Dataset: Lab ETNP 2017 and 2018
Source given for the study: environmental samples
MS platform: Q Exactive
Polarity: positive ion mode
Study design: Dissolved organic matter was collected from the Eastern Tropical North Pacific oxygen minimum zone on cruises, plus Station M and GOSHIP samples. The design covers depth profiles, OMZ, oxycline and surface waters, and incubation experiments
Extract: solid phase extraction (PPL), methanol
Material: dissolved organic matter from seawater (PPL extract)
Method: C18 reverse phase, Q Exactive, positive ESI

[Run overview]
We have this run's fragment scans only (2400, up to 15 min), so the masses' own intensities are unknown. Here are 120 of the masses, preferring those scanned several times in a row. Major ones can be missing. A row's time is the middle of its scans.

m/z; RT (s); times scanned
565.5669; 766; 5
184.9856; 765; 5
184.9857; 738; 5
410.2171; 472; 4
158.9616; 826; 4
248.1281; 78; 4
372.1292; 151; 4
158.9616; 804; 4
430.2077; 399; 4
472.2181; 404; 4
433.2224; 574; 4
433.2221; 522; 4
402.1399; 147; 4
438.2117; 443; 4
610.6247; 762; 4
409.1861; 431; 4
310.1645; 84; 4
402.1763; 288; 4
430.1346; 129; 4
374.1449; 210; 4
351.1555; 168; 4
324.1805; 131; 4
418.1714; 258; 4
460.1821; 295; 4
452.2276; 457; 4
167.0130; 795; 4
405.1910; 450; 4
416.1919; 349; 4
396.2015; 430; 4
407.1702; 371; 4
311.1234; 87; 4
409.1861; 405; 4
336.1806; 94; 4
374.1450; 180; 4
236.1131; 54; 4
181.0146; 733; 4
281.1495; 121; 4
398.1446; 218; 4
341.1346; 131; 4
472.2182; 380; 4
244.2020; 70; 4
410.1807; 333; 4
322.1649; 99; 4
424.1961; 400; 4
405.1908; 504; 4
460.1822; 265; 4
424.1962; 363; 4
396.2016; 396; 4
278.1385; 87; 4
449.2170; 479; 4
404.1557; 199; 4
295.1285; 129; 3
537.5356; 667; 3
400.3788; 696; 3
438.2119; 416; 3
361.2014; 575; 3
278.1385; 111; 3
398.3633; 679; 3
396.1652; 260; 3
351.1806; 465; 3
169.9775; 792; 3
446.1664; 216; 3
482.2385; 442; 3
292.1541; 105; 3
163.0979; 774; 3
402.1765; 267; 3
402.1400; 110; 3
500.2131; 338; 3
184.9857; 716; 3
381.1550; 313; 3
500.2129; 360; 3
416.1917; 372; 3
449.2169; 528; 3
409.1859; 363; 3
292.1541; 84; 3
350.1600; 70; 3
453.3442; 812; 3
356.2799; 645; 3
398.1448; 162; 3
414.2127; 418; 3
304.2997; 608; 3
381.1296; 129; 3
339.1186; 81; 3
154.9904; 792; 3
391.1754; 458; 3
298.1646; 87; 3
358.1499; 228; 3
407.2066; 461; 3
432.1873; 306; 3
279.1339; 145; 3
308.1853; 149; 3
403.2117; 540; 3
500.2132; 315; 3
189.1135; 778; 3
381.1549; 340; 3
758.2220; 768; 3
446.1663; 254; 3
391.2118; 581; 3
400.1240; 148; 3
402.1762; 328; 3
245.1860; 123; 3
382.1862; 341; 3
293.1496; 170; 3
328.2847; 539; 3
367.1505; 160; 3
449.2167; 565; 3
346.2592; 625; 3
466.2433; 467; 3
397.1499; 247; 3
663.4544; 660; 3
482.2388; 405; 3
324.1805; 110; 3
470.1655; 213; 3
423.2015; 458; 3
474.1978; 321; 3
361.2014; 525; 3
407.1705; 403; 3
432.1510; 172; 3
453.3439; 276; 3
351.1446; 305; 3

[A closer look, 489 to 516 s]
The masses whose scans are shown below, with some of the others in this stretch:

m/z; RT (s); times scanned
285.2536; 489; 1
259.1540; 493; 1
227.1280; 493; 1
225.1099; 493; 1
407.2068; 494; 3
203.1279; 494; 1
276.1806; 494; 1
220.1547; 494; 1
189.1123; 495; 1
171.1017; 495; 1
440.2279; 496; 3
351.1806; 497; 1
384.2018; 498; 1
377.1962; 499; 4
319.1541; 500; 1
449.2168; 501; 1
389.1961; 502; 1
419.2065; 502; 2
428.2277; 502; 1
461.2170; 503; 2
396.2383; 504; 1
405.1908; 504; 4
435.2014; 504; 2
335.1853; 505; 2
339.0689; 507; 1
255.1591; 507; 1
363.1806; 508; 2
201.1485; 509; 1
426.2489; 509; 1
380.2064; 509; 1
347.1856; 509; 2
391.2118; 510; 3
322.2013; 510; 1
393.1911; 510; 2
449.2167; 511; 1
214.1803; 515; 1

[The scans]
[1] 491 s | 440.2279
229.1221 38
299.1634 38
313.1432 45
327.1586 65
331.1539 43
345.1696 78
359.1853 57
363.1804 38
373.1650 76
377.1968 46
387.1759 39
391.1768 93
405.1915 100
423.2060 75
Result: C22H34NO8+; most likely C22H30O8 as [M+NH4]+. No structure assigned.
Peak assignments: 405.1915 C22H29O7+ loss of H2O + NH3 | 377.1968 C21H29O6+ loss of CH5NO2 | 373.1650 C21H25O6+ | 363.1804 C20H27O6+ loss of C2H7NO2 | 359.1853 C21H27O5+ | 345.1696 C20H25O5+ | 331.1539 C19H23O5+ | 327.1586 C20H23O4+ | 313.1432 C19H21O4+ | 299.1634 C19H23O3+ | 229.1221 C15H17O2+

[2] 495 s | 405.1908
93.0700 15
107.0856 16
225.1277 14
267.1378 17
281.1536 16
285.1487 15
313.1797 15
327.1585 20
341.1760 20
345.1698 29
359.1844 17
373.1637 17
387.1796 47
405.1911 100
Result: Composition C22H29O7+; not identified further. Class: Prenol lipids.
Peak assignments: 405.1911 C22H29O7+ precursor | 387.1796 C22H27O6+ loss of H2O | 373.1637 C21H25O6+ loss of CH4O | 359.1844 C21H27O5+ loss of CH2O2 | 345.1698 C20H25O5+ loss of C2H4O2 | 341.1760 C21H25O4+ loss of CH2O2 + H2O | 327.1585 C20H23O4+ loss of C2H6O3 | 313.1797 C20H25O3+ loss of C2H4O4 | 285.1487 C18H21O3+ | 281.1536 C19H21O2+ | 267.1378 C18H19O2+ | 225.1277 C16H17O+ | 107.0856 C8H11+ | 93.0700 C7H9+

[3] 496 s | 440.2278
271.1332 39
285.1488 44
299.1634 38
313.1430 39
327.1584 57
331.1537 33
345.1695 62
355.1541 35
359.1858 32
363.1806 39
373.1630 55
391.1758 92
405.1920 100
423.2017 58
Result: C22H34NO8+; most likely C22H30O8 as [M+NH4]+. No structure assigned.
Peak assignments: 423.2017 C22H31O8+ loss of NH3 | 405.1920 C22H29O7+ loss of H2O + NH3 | 391.1758 C21H27O7+ | 363.1806 C20H27O6+ loss of C2H7NO2 | 359.1858 C21H27O5+ | 355.1541 C21H23O5+ | 345.1695 C20H25O5+ | 331.1537 C19H23O5+ | 327.1584 C20H23O4+ | 313.1430 C19H21O4+ | 299.1634 C19H23O3+

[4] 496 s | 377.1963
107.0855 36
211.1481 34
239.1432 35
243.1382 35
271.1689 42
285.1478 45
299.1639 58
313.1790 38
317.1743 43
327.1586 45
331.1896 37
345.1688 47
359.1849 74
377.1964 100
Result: Composition C21H29O6+; not identified further.
Peak assignments: 377.1964 C21H29O6+ precursor | 359.1849 C21H27O5+ loss of H2O | 345.1688 C20H25O5+ loss of CH4O | 331.1896 C20H27O4+ loss of CH2O2 | 327.1586 C20H23O4+ | 317.1743 C19H25O4+ loss of C2H4O2 | 313.1790 C20H25O3+ loss of CH2O2 + H2O | 299.1639 C19H23O3+ loss of C2H6O3 | 285.1478 C18H21O3+ loss of C3H8O3 | 271.1689 C18H23O2+ | 243.1382 C16H19O2+ | 239.1432 C17H19O+ | 211.1481 C16H19+ | 107.0855 C8H11+

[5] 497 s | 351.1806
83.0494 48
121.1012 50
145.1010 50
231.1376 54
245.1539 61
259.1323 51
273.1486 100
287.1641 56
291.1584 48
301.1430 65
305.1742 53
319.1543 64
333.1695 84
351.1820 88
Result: C19H27O6+; most likely C19H26O6 as [M+H]+. No structure assigned.
Peak assignments: 351.1820 C19H27O6+ precursor | 333.1695 C19H25O5+ loss of H2O | 319.1543 C18H23O5+ loss of CH4O | 305.1742 C18H25O4+ loss of CH2O2 | 301.1430 C18H21O4+ | 291.1584 C17H23O4+ loss of C2H4O2 | 287.1641 C18H23O3+ loss of CH2O2 + H2O | 273.1486 C17H21O3+ loss of C2H6O3 | 259.1323 C16H19O3+ loss of C3H8O3 | 245.1539 C16H21O2+ | 231.1376 C15H19O2+ | 145.1010 C11H13+ | 121.1012 C9H13+ | 83.0494 C5H7O+

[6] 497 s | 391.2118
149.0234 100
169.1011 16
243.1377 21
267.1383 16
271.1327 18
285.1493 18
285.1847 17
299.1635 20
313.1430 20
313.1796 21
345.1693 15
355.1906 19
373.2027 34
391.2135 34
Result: C22H31O6+; most likely C22H30O6 as [M+H]+. No structure assigned.
Peak assignments: 391.2135 C22H31O6+ precursor | 355.1906 C22H27O4+ loss of 2 H2O | 345.1693 C20H25O5+ loss of C2H6O | 313.1796 C20H25O3+ loss of C2H6O3 | 313.1430 C19H21O4+ | 299.1635 C19H23O3+ loss of C3H8O3 | 285.1847 C19H25O2+ | 285.1493 C18H21O3+ | 271.1327 C17H19O3+ | 243.1377 C16H19O2+ | 169.1011 C13H13+ | 149.0234 C8H5O3+

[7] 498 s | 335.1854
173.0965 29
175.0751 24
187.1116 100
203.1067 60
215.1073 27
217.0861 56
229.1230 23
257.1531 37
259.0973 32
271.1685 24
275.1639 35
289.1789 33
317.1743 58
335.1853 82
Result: Composition C19H27O5+; not identified further.
Peak assignments: 335.1853 C19H27O5+ precursor | 317.1743 C19H25O4+ loss of H2O | 289.1789 C18H25O3+ loss of CH2O2 | 275.1639 C17H23O3+ loss of C2H4O2 | 271.1685 C18H23O2+ loss of CH2O2 + H2O | 257.1531 C17H21O2+ loss of C2H6O3 | 229.1230 C15H17O2+ | 217.0861 C13H13O3+ | 215.1073 C14H15O2+ | 203.1067 C13H15O2+ | 187.1116 C13H15O+ | 175.0751 C11H11O2+ | 173.0965 C12H13O+

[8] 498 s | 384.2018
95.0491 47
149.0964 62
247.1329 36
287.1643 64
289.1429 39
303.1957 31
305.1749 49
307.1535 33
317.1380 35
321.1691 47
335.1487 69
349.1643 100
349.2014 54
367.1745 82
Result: C19H30NO7+; most likely C19H26O7 as [M+NH4]+. No structure assigned.
Peak assignments: 367.1745 C19H27O7+ loss of NH3 | 349.1643 C19H25O6+ loss of H2O + NH3 | 335.1487 C18H23O6+ | 321.1691 C18H25O5+ loss of CH5NO2 | 317.1380 C18H21O5+ | 307.1535 C17H23O5+ loss of C2H7NO2 | 305.1749 C18H25O4+ loss of CH5NO3 | 289.1429 C17H21O4+ | 287.1643 C18H23O3+ | 247.1329 C15H19O3+ | 149.0964 C10H13O+ | 95.0491 C6H7O+

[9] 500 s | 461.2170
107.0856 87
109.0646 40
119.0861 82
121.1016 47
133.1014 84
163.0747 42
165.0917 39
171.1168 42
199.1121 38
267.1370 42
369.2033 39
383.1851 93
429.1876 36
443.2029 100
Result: Ion formula probably C25H33O8+.
Peak assignments: 383.1851 C23H27O5+ loss of C2H6O3 | 199.1121 C14H15O+ | 171.1168 C13H15+ | 165.0917 C10H13O2+ | 163.0747 C10H11O2+ | 133.1014 C10H13+ | 121.1016 C9H13+ | 119.0861 C9H11+ | 109.0646 C7H9O+ | 107.0856 C8H11+

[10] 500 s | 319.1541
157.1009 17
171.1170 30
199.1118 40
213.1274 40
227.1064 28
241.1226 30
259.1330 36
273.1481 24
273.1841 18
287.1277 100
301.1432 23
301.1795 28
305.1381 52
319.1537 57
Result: Composition C18H23O5+; not identified further.
Peak assignments: 319.1537 C18H23O5+ precursor | 305.1381 C17H21O5+ loss of CH2 | 301.1432 C18H21O4+ loss of H2O | 287.1277 C17H19O4+ loss of CH4O | 273.1481 C17H21O3+ loss of CH2O2 | 259.1330 C16H19O3+ loss of C2H4O2 | 241.1226 C16H17O2+ loss of C2H6O3 | 227.1064 C15H15O2+ loss of C3H8O3 | 213.1274 C15H17O+ | 199.1118 C14H15O+ | 171.1170 C13H15+ | 157.1009 C12H13+

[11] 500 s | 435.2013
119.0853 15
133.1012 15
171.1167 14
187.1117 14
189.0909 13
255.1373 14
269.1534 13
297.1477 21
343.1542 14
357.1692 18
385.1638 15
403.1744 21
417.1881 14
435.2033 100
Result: C23H31O8+; most likely C23H30O8 as [M+H]+. No structure assigned. Class: Prenol lipids.
Peak assignments: 435.2033 C23H31O8+ precursor | 403.1744 C22H27O7+ loss of CH4O | 385.1638 C22H25O6+ | 357.1692 C21H25O5+ loss of C2H6O3 | 343.1542 C20H23O5+ loss of C3H8O3 | 297.1477 C19H21O3+ | 269.1534 C18H21O2+ | 255.1373 C17H19O2+ | 189.0909 C12H13O2+ | 187.1117 C13H15O+ | 171.1167 C13H15+ | 133.1012 C10H13+ | 119.0853 C9H11+

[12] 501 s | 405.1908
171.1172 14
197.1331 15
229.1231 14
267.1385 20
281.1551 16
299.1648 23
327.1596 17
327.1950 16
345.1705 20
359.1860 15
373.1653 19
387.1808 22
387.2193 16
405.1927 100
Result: Composition C22H29O7+; not identified further.
Peak assignments: 405.1927 C22H29O7+ precursor | 387.1808 C22H27O6+ loss of H2O | 373.1653 C21H25O6+ loss of CH4O | 359.1860 C21H27O5+ loss of CH2O2 | 345.1705 C20H25O5+ loss of C2H4O2 | 327.1950 C21H27O3+ loss of CH2O4 | 327.1596 C20H23O4+ loss of C2H6O3 | 299.1648 C19H23O3+ | 267.1385 C18H19O2+ | 229.1231 C15H17O2+ | 197.1331 C15H17+ | 171.1172 C13H15+

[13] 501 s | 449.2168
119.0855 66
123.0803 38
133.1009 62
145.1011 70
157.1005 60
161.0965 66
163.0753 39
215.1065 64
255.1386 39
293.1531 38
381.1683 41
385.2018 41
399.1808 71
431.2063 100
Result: C24H33O8+; most likely C24H32O8 as [M+H]+. No structure assigned.
Peak assignments: 431.2063 C24H31O7+ loss of H2O | 399.1808 C23H27O6+ | 385.2018 C23H29O5+ loss of CH2O2 + H2O | 255.1386 C17H19O2+ | 215.1065 C14H15O2+ | 163.0753 C10H11O2+ | 161.0965 C11H13O+ | 157.1005 C12H13+ | 145.1011 C11H13+ | 133.1009 C10H13+ | 123.0803 C8H11O+ | 119.0855 C9H11+

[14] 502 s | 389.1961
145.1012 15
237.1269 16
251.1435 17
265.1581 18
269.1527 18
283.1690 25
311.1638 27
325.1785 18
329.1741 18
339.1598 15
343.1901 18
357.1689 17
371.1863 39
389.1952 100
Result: Composition C22H29O6+; not identified further.
Peak assignments: 389.1952 C22H29O6+ precursor | 371.1863 C22H27O5+ loss of H2O | 357.1689 C21H25O5+ loss of CH4O | 343.1901 C21H27O4+ loss of CH2O2 | 339.1598 C21H23O4+ | 329.1741 C20H25O4+ loss of C2H4O2 | 311.1638 C20H23O3+ loss of C2H6O3 | 283.1690 C19H23O2+ | 269.1527 C18H21O2+ | 265.1581 C19H21O+ | 251.1435 C18H19O+ | 237.1269 C17H17O+ | 145.1012 C11H13+

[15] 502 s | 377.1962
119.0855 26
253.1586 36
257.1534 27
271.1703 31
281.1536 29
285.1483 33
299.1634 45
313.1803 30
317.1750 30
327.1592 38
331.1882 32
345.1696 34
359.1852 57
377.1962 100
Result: Composition C21H29O6+; not identified further.
Peak assignments: 377.1962 C21H29O6+ precursor | 359.1852 C21H27O5+ loss of H2O | 345.1696 C20H25O5+ loss of CH4O | 327.1592 C20H23O4+ | 317.1750 C19H25O4+ loss of C2H4O2 | 313.1803 C20H25O3+ loss of CH2O2 + H2O | 299.1634 C19H23O3+ loss of C2H6O3 | 285.1483 C18H21O3+ loss of C3H8O3 | 281.1536 C19H21O2+ | 271.1703 C18H23O2+ | 257.1534 C17H21O2+ | 253.1586 C18H21O+ | 119.0855 C9H11+

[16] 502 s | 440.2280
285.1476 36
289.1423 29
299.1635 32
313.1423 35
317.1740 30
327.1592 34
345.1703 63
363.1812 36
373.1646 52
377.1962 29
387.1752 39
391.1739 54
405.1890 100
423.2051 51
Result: C22H34NO8+; most likely C22H30O8 as [M+NH4]+. No structure assigned.
Peak assignments: 391.1739 C21H27O7+ | 377.1962 C21H29O6+ loss of CH5NO2 | 373.1646 C21H25O6+ | 363.1812 C20H27O6+ loss of C2H7NO2 | 345.1703 C20H25O5+ | 327.1592 C20H23O4+ | 317.1740 C19H25O4+ | 313.1423 C19H21O4+ | 299.1635 C19H23O3+

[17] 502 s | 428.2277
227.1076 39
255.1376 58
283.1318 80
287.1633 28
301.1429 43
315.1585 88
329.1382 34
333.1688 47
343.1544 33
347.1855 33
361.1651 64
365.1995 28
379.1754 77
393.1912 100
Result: C21H34NO8+; most likely C21H30O8 as [M+NH4]+. No structure assigned.
Peak assignments: 393.1912 C21H29O7+ loss of H2O + NH3 | 379.1754 C20H27O7+ | 361.1651 C20H25O6+ | 347.1855 C20H27O5+ | 343.1544 C20H23O5+ | 333.1688 C19H25O5+ | 329.1382 C19H21O5+ | 315.1585 C19H23O4+ | 301.1429 C18H21O4+ | 287.1633 C18H23O3+ | 227.1076 C15H15O2+

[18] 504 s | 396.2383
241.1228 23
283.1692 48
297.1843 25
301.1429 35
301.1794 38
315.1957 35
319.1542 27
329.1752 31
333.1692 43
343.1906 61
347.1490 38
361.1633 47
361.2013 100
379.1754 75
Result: C21H34NO6+; most likely C21H30O6 as [M+NH4]+. No structure assigned.
Peak assignments: 361.2013 C21H29O5+ loss of H2O + NH3 | 343.1906 C21H27O4+ loss of 2 H2O + NH3 | 333.1692 C19H25O5+ | 329.1752 C20H25O4+ | 319.1542 C18H23O5+ | 315.1957 C20H27O3+ | 301.1794 C19H25O3+ | 301.1429 C18H21O4+ | 297.1843 C20H25O2+ | 283.1692 C19H23O2+

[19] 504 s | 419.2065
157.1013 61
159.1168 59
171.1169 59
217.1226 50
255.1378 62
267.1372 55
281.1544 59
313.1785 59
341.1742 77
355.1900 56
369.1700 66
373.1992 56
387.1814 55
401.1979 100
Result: Mass differences fit CH2O2 + H2O to 355.1900. Low-mass fragments fit 171.1169 C13H15+, 159.1168 C12H15+, 157.1013 C12H13+.

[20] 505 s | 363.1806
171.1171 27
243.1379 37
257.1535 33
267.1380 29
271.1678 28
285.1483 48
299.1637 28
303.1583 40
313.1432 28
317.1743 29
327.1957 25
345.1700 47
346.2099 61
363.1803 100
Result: C20H27O6+; most likely C20H26O6 as [M+H]+. No structure assigned.
Peak assignments: 363.1803 C20H27O6+ precursor | 345.1700 C20H25O5+ loss of H2O | 317.1743 C19H25O4+ loss of CH2O2 | 313.1432 C19H21O4+ | 303.1583 C18H23O4+ loss of C2H4O2 | 299.1637 C19H23O3+ loss of CH2O2 + H2O | 285.1483 C18H21O3+ loss of C2H6O3 | 267.1380 C18H19O2+ | 257.1535 C17H21O2+ | 243.1379 C16H19O2+ | 171.1171 C13H15+

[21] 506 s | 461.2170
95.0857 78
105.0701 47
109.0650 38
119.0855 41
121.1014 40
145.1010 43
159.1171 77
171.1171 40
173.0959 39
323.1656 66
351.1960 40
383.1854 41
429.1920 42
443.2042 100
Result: C25H33O8+; most likely C25H32O8 as [M+H]+. No structure assigned.
Peak assignments: 429.1920 C24H29O7+ loss of CH4O | 383.1854 C23H27O5+ loss of C2H6O3 | 351.1960 C23H27O3+ | 173.0959 C12H13O+ | 171.1171 C13H15+ | 159.1171 C12H15+ | 145.1010 C11H13+ | 121.1014 C9H13+ | 119.0855 C9H11+ | 109.0650 C7H9O+ | 105.0701 C8H9+ | 95.0857 C7H11+

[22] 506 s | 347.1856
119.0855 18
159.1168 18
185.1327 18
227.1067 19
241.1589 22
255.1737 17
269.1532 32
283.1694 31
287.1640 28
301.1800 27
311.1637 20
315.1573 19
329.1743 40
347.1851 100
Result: Composition C20H27O5+; not identified further.
Peak assignments: 347.1851 C20H27O5+ precursor | 329.1743 C20H25O4+ loss of H2O | 311.1637 C20H23O3+ loss of 2 H2O | 301.1800 C19H25O3+ loss of CH2O2 | 287.1640 C18H23O3+ loss of C2H4O2 | 283.1694 C19H23O2+ loss of CH2O2 + H2O | 269.1532 C18H21O2+ loss of C2H6O3 | 255.1737 C18H23O+ loss of C2H4O4 | 241.1589 C17H21O+ | 227.1067 C15H15O2+ | 185.1327 C14H17+ | 159.1168 C12H15+ | 119.0855 C9H11+

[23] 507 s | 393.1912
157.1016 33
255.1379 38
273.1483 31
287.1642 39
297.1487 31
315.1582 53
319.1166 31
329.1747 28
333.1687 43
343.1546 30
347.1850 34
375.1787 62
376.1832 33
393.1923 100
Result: C21H29O7+; most likely C21H28O7 as [M+H]+. No structure assigned.
Peak assignments: 393.1923 C21H29O7+ precursor | 347.1850 C20H27O5+ loss of CH2O2 | 343.1546 C20H23O5+ | 333.1687 C19H25O5+ loss of C2H4O2 | 329.1747 C20H25O4+ loss of CH2O2 + H2O | 319.1166 C17H19O6+ loss of C4H10O | 315.1582 C19H23O4+ loss of C2H6O3 | 297.1487 C19H21O3+ | 287.1642 C18H23O3+ | 273.1483 C17H21O3+ | 255.1379 C17H19O2+ | 157.1016 C12H13+

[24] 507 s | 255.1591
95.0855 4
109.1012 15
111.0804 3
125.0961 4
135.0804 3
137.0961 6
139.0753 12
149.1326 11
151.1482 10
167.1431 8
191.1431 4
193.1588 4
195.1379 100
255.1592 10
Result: Composition C14H23O4+; not identified further.
Peak assignments: 255.1592 C14H23O4+ precursor | 195.1379 C12H19O2+ loss of C2H4O2 | 167.1431 C11H19O+ loss of C3H4O3 | 151.1482 C11H19+ | 149.1326 C11H17+ | 139.0753 C8H11O2+ | 137.0961 C9H13O+ | 125.0961 C8H13O+ | 109.1012 C8H13+ | 95.0855 C7H11+

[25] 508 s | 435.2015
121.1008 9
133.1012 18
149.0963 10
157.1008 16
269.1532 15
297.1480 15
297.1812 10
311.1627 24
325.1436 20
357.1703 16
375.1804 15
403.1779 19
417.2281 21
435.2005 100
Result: Ion formula probably C23H31O8+.
Peak assignments: 435.2005 C23H31O8+ precursor | 375.1804 C21H27O6+ loss of C2H4O2 | 357.1703 C21H25O5+ loss of C2H6O3 | 325.1436 C20H21O4+ | 297.1480 C19H21O3+ | 269.1532 C18H21O2+ | 157.1008 C12H13+ | 149.0963 C10H13O+ | 133.1012 C10H13+ | 121.1008 C9H13+
Ranked candidates for C23H30O8 [M+H]+: COC(=O)C1CC(OC(C)=O)C(O)C2C1(C)CCC1C(=O)OC(c3ccoc3)CC12C, p=0.18 | something else, p=0.82

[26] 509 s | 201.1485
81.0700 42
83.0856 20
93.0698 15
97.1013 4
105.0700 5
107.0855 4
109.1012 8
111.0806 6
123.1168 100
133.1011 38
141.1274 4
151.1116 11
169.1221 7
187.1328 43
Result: Composition C11H21O3+; not identified further. Class: Fatty Acyls.
Peak assignments: 187.1328 C10H19O3+ loss of CH2 | 169.1221 C10H17O2+ loss of CH4O | 151.1116 C10H15O+ | 141.1274 C9H17O+ loss of C2H4O2 | 133.1011 C10H13+ | 123.1168 C9H15+ loss of C2H6O3 | 111.0806 C7H11O+ loss of C4H10O2 | 109.1012 C8H13+ loss of C3H8O3 | 107.0855 C8H11+ | 105.0700 C8H9+ | 93.0698 C7H9+ | 83.0856 C6H11+ | 81.0700 C6H9+

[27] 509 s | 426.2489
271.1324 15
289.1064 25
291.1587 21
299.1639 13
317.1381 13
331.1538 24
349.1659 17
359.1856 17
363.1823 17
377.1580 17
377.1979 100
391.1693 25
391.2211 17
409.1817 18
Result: C22H36NO7+; most likely C22H32O7 as [M+NH4]+. No structure assigned.

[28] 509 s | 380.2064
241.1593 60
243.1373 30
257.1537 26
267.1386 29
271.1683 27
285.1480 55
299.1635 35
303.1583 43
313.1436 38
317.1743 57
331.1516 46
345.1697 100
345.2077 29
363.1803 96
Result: C20H30NO6+; most likely C20H26O6 as [M+NH4]+. No structure assigned.
Peak assignments: 363.1803 C20H27O6+ loss of NH3 | 345.1697 C20H25O5+ loss of H2O + NH3 | 317.1743 C19H25O4+ loss of CH5NO2 | 313.1436 C19H21O4+ | 303.1583 C18H23O4+ loss of C2H7NO2 | 299.1635 C19H23O3+ | 285.1480 C18H21O3+ | 271.1683 C18H23O2+ | 267.1386 C18H19O2+ | 257.1537 C17H21O2+ | 243.1373 C16H19O2+ | 241.1593 C17H21O+

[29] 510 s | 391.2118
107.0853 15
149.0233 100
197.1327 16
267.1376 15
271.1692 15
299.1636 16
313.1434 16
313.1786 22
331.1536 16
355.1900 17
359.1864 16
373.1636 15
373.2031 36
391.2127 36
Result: Comes out with scan 27, and together they fit one molecule, C22H32O7, as [M+NH4]+ there and [M+H-H2O]+ here. That would make the ion C22H31O6+.
Peak assignments: 391.2127 C22H31O6+ precursor | 359.1864 C21H27O5+ loss of CH4O | 355.1900 C22H27O4+ loss of 2 H2O | 331.1536 C19H23O5+ loss of C3H8O | 313.1434 C19H21O4+ | 299.1636 C19H23O3+ loss of C3H8O3 | 271.1692 C18H23O2+ | 197.1327 C15H17+ | 149.0233 C8H5O3+ | 107.0853 C8H11+
Ranked candidates for C22H30O6 [M+H]+: Neoquassin, COC1=CC(C)C2CC3OC(O)CC4C(C)=C(OC)C(=O)C(C2(C)C1=O)C34C, p=0.16 | C=C1CC23CC1CCC2C1(C=O)CC(O)CC(C)(C(=O)OC)C1C3C(=O)OC, p=0.06 | C=C1CC23CC1C(O)CC2C1(C=O)CCCC(C)(C(=O)OC)C1C3C(=O)OC, p=0.06 | C=C1CC23CC1(O)CCC2C1(C=O)CCCC(C)(C(=O)OC)C1C3C(=O)OC, p=0.05 | something else, p=0.67

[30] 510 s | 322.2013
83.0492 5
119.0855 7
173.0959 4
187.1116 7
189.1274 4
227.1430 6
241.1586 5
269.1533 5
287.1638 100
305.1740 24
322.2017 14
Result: C18H28NO4+; most likely C18H24O4 as [M+NH4]+. No structure assigned.
Peak assignments: 322.2017 C18H28NO4+ precursor | 305.1740 C18H25O4+ loss of NH3 | 287.1638 C18H23O3+ loss of H2O + NH3 | 269.1533 C18H21O2+ loss of 2 H2O + NH3 | 241.1586 C17H21O+ | 227.1430 C16H19O+ | 187.1116 C13H15O+ | 119.0855 C9H11+ | 83.0492 C5H7O+
Ranked candidates for C18H24O4 [M+NH4]+: CC1=CC(=O)C(C)(CCC(=O)O)C2C3CC4CC12CC4(C)O3, p=0.14 | CC(C=CC1(O)C(C)=C(C2CC2)C(=O)CC1(C)C)=CC(=O)O, p=0.13 | C=CCC1=C(C)C(O)(C=CC(C)=CC(=O)O)C(C)(C)CC1=O, p=0.06 | CC12CCC34CC3(CC(=O)O)C(=O)CCC4C1(C)CCC2=O, p=0.06 | something else, p=0.61

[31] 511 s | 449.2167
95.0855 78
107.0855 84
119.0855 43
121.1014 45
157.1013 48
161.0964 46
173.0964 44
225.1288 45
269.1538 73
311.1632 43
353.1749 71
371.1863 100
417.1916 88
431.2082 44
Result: C24H33O8+; most likely C24H32O8 as [M+H]+. No structure assigned.
Peak assignments: 431.2082 C24H31O7+ loss of H2O | 417.1916 C23H29O7+ loss of CH4O | 371.1863 C22H27O5+ loss of C2H6O3 | 353.1749 C22H25O4+ | 311.1632 C20H23O3+ | 269.1538 C18H21O2+ | 173.0964 C12H13O+ | 161.0964 C11H13O+ | 157.1013 C12H13+ | 121.1014 C9H13+ | 119.0855 C9H11+ | 107.0855 C8H11+ | 95.0855 C7H11+

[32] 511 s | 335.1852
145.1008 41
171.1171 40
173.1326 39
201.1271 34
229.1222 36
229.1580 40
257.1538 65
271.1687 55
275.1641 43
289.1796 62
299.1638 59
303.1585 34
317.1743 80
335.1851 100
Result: Composition C19H27O5+; not identified further.
Peak assignments: 335.1851 C19H27O5+ precursor | 317.1743 C19H25O4+ loss of H2O | 303.1585 C18H23O4+ loss of CH4O | 299.1638 C19H23O3+ loss of 2 H2O | 289.1796 C18H25O3+ loss of CH2O2 | 275.1641 C17H23O3+ loss of C2H4O2 | 271.1687 C18H23O2+ loss of CH2O2 + H2O | 257.1538 C17H21O2+ loss of C2H6O3 | 229.1580 C16H21O+ | 229.1222 C15H17O2+ | 201.1271 C14H17O+ | 173.1326 C13H17+ | 171.1171 C13H15+ | 145.1008 C11H13+

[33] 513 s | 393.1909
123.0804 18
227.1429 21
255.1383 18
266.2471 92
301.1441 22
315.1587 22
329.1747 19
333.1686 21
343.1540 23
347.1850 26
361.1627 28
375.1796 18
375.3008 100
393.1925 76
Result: Ion formula probably C21H29O7+.
Peak assignments: 393.1925 C21H29O7+ precursor | 375.1796 C21H27O6+ loss of H2O | 347.1850 C20H27O5+ loss of CH2O2 | 343.1540 C20H23O5+ | 333.1686 C19H25O5+ loss of C2H4O2 | 329.1747 C20H25O4+ loss of CH2O2 + H2O | 315.1587 C19H23O4+ loss of C2H6O3 | 301.1441 C18H21O4+ loss of C3H8O3 | 255.1383 C17H19O2+ | 227.1429 C16H19O+ | 123.0804 C8H11O+

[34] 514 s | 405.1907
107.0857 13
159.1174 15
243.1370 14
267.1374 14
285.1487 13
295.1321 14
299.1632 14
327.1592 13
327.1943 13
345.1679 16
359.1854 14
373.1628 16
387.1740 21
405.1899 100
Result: C22H29O7+; most likely C22H28O7 as [M+H]+. No structure assigned.
Peak assignments: 405.1899 C22H29O7+ precursor | 359.1854 C21H27O5+ loss of CH2O2 | 327.1592 C20H23O4+ loss of C2H6O3 | 299.1632 C19H23O3+ | 295.1321 C19H19O3+ | 285.1487 C18H21O3+ | 267.1374 C18H19O2+ | 159.1174 C12H15+ | 107.0857 C8H11+
Ranked candidates for C22H28O7 [M+H]+: COC1=CC(C)C2CC3OC(=O)C(O)C4C(C)=C(OC)C(=O)C(C2(C)C1=O)C34C, p=0.06 | COC(=O)C1CC(OC)C(=O)C2C1(C)CCC1C(=O)OC(c3ccoc3)CC12C, p=0.04 | something else, p=0.90

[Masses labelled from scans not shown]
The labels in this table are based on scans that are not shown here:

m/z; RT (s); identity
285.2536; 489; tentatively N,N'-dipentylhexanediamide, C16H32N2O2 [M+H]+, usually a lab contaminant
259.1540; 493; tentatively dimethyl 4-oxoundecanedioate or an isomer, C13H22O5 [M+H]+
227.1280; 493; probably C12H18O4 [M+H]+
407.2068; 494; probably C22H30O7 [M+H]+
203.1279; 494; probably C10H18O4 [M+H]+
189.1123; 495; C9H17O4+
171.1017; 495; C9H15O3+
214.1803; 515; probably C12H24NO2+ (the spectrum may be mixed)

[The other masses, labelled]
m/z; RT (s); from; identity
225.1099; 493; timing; probably [M+Na]+ of the molecule that gives 203.1279 (C10H18O4)
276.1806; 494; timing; probably [M+NH4]+ of the molecule that gives 259.1540 (tentatively dimethyl 4-oxoundecanedioate or an isomer)
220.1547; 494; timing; probably [M+NH4]+ of the molecule that gives 203.1279 (C10H18O4)
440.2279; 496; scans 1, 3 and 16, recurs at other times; probably C22H30O8 [M+NH4]+ (perhaps background, or a peak's tail)
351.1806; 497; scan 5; probably C19H26O6 [M+H]+
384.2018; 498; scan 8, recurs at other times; probably C19H26O7 [M+NH4]+ (perhaps background, or a peak's tail)
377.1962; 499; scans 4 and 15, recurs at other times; C21H29O6+ (perhaps background, or a peak's tail)
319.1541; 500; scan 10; C18H23O5+
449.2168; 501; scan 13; probably C24H32O8 [M+H]+
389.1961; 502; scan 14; C22H29O6+
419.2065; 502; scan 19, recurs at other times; unknown (perhaps background, or a peak's tail)
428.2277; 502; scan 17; probably C21H30O8 [M+NH4]+
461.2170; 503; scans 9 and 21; probably C25H32O8 [M+H]+
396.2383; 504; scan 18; probably C21H30O6 [M+NH4]+
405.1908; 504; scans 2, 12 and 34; probably C22H28O7 [M+H]+
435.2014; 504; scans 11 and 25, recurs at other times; probably C23H30O8 [M+H]+ (perhaps background, or a peak's tail)
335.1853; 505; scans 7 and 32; C19H27O5+
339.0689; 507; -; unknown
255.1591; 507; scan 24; C14H23O4+
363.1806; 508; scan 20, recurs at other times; probably C20H26O6 [M+H]+ (perhaps background, or a peak's tail)
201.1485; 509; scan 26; C11H21O3+
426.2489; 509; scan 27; probably C22H32O7 [M+NH4]+
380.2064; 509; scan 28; probably C20H26O6 [M+NH4]+
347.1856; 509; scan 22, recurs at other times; C20H27O5+ (perhaps background, or a peak's tail)
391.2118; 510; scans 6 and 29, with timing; probably [M+H-H2O]+ of the molecule that gives 426.2489 (C22H32O7)
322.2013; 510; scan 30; probably C18H24O4 [M+NH4]+
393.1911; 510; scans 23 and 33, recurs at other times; probably C21H28O7 [M+H]+ (perhaps background, or a peak's tail)
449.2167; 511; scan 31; probably C24H32O8 [M+H]+

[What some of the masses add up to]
- At 493 s, 2 masses probably come from one molecule, tentatively dimethyl 4-oxoundecanedioate or an isomer (C13H22O5): 259.1540 [M+H]+ and 276.1806 [M+NH4]+.
- At 494 s, 3 masses probably come from one molecule, C10H18O4: 203.1279 [M+H]+, 225.1099 [M+Na]+ and 220.1547 [M+NH4]+.
- At 509 s, 2 masses probably come from one molecule, C22H32O7: 426.2489 [M+NH4]+ and 391.2118 [M+H-H2O]+.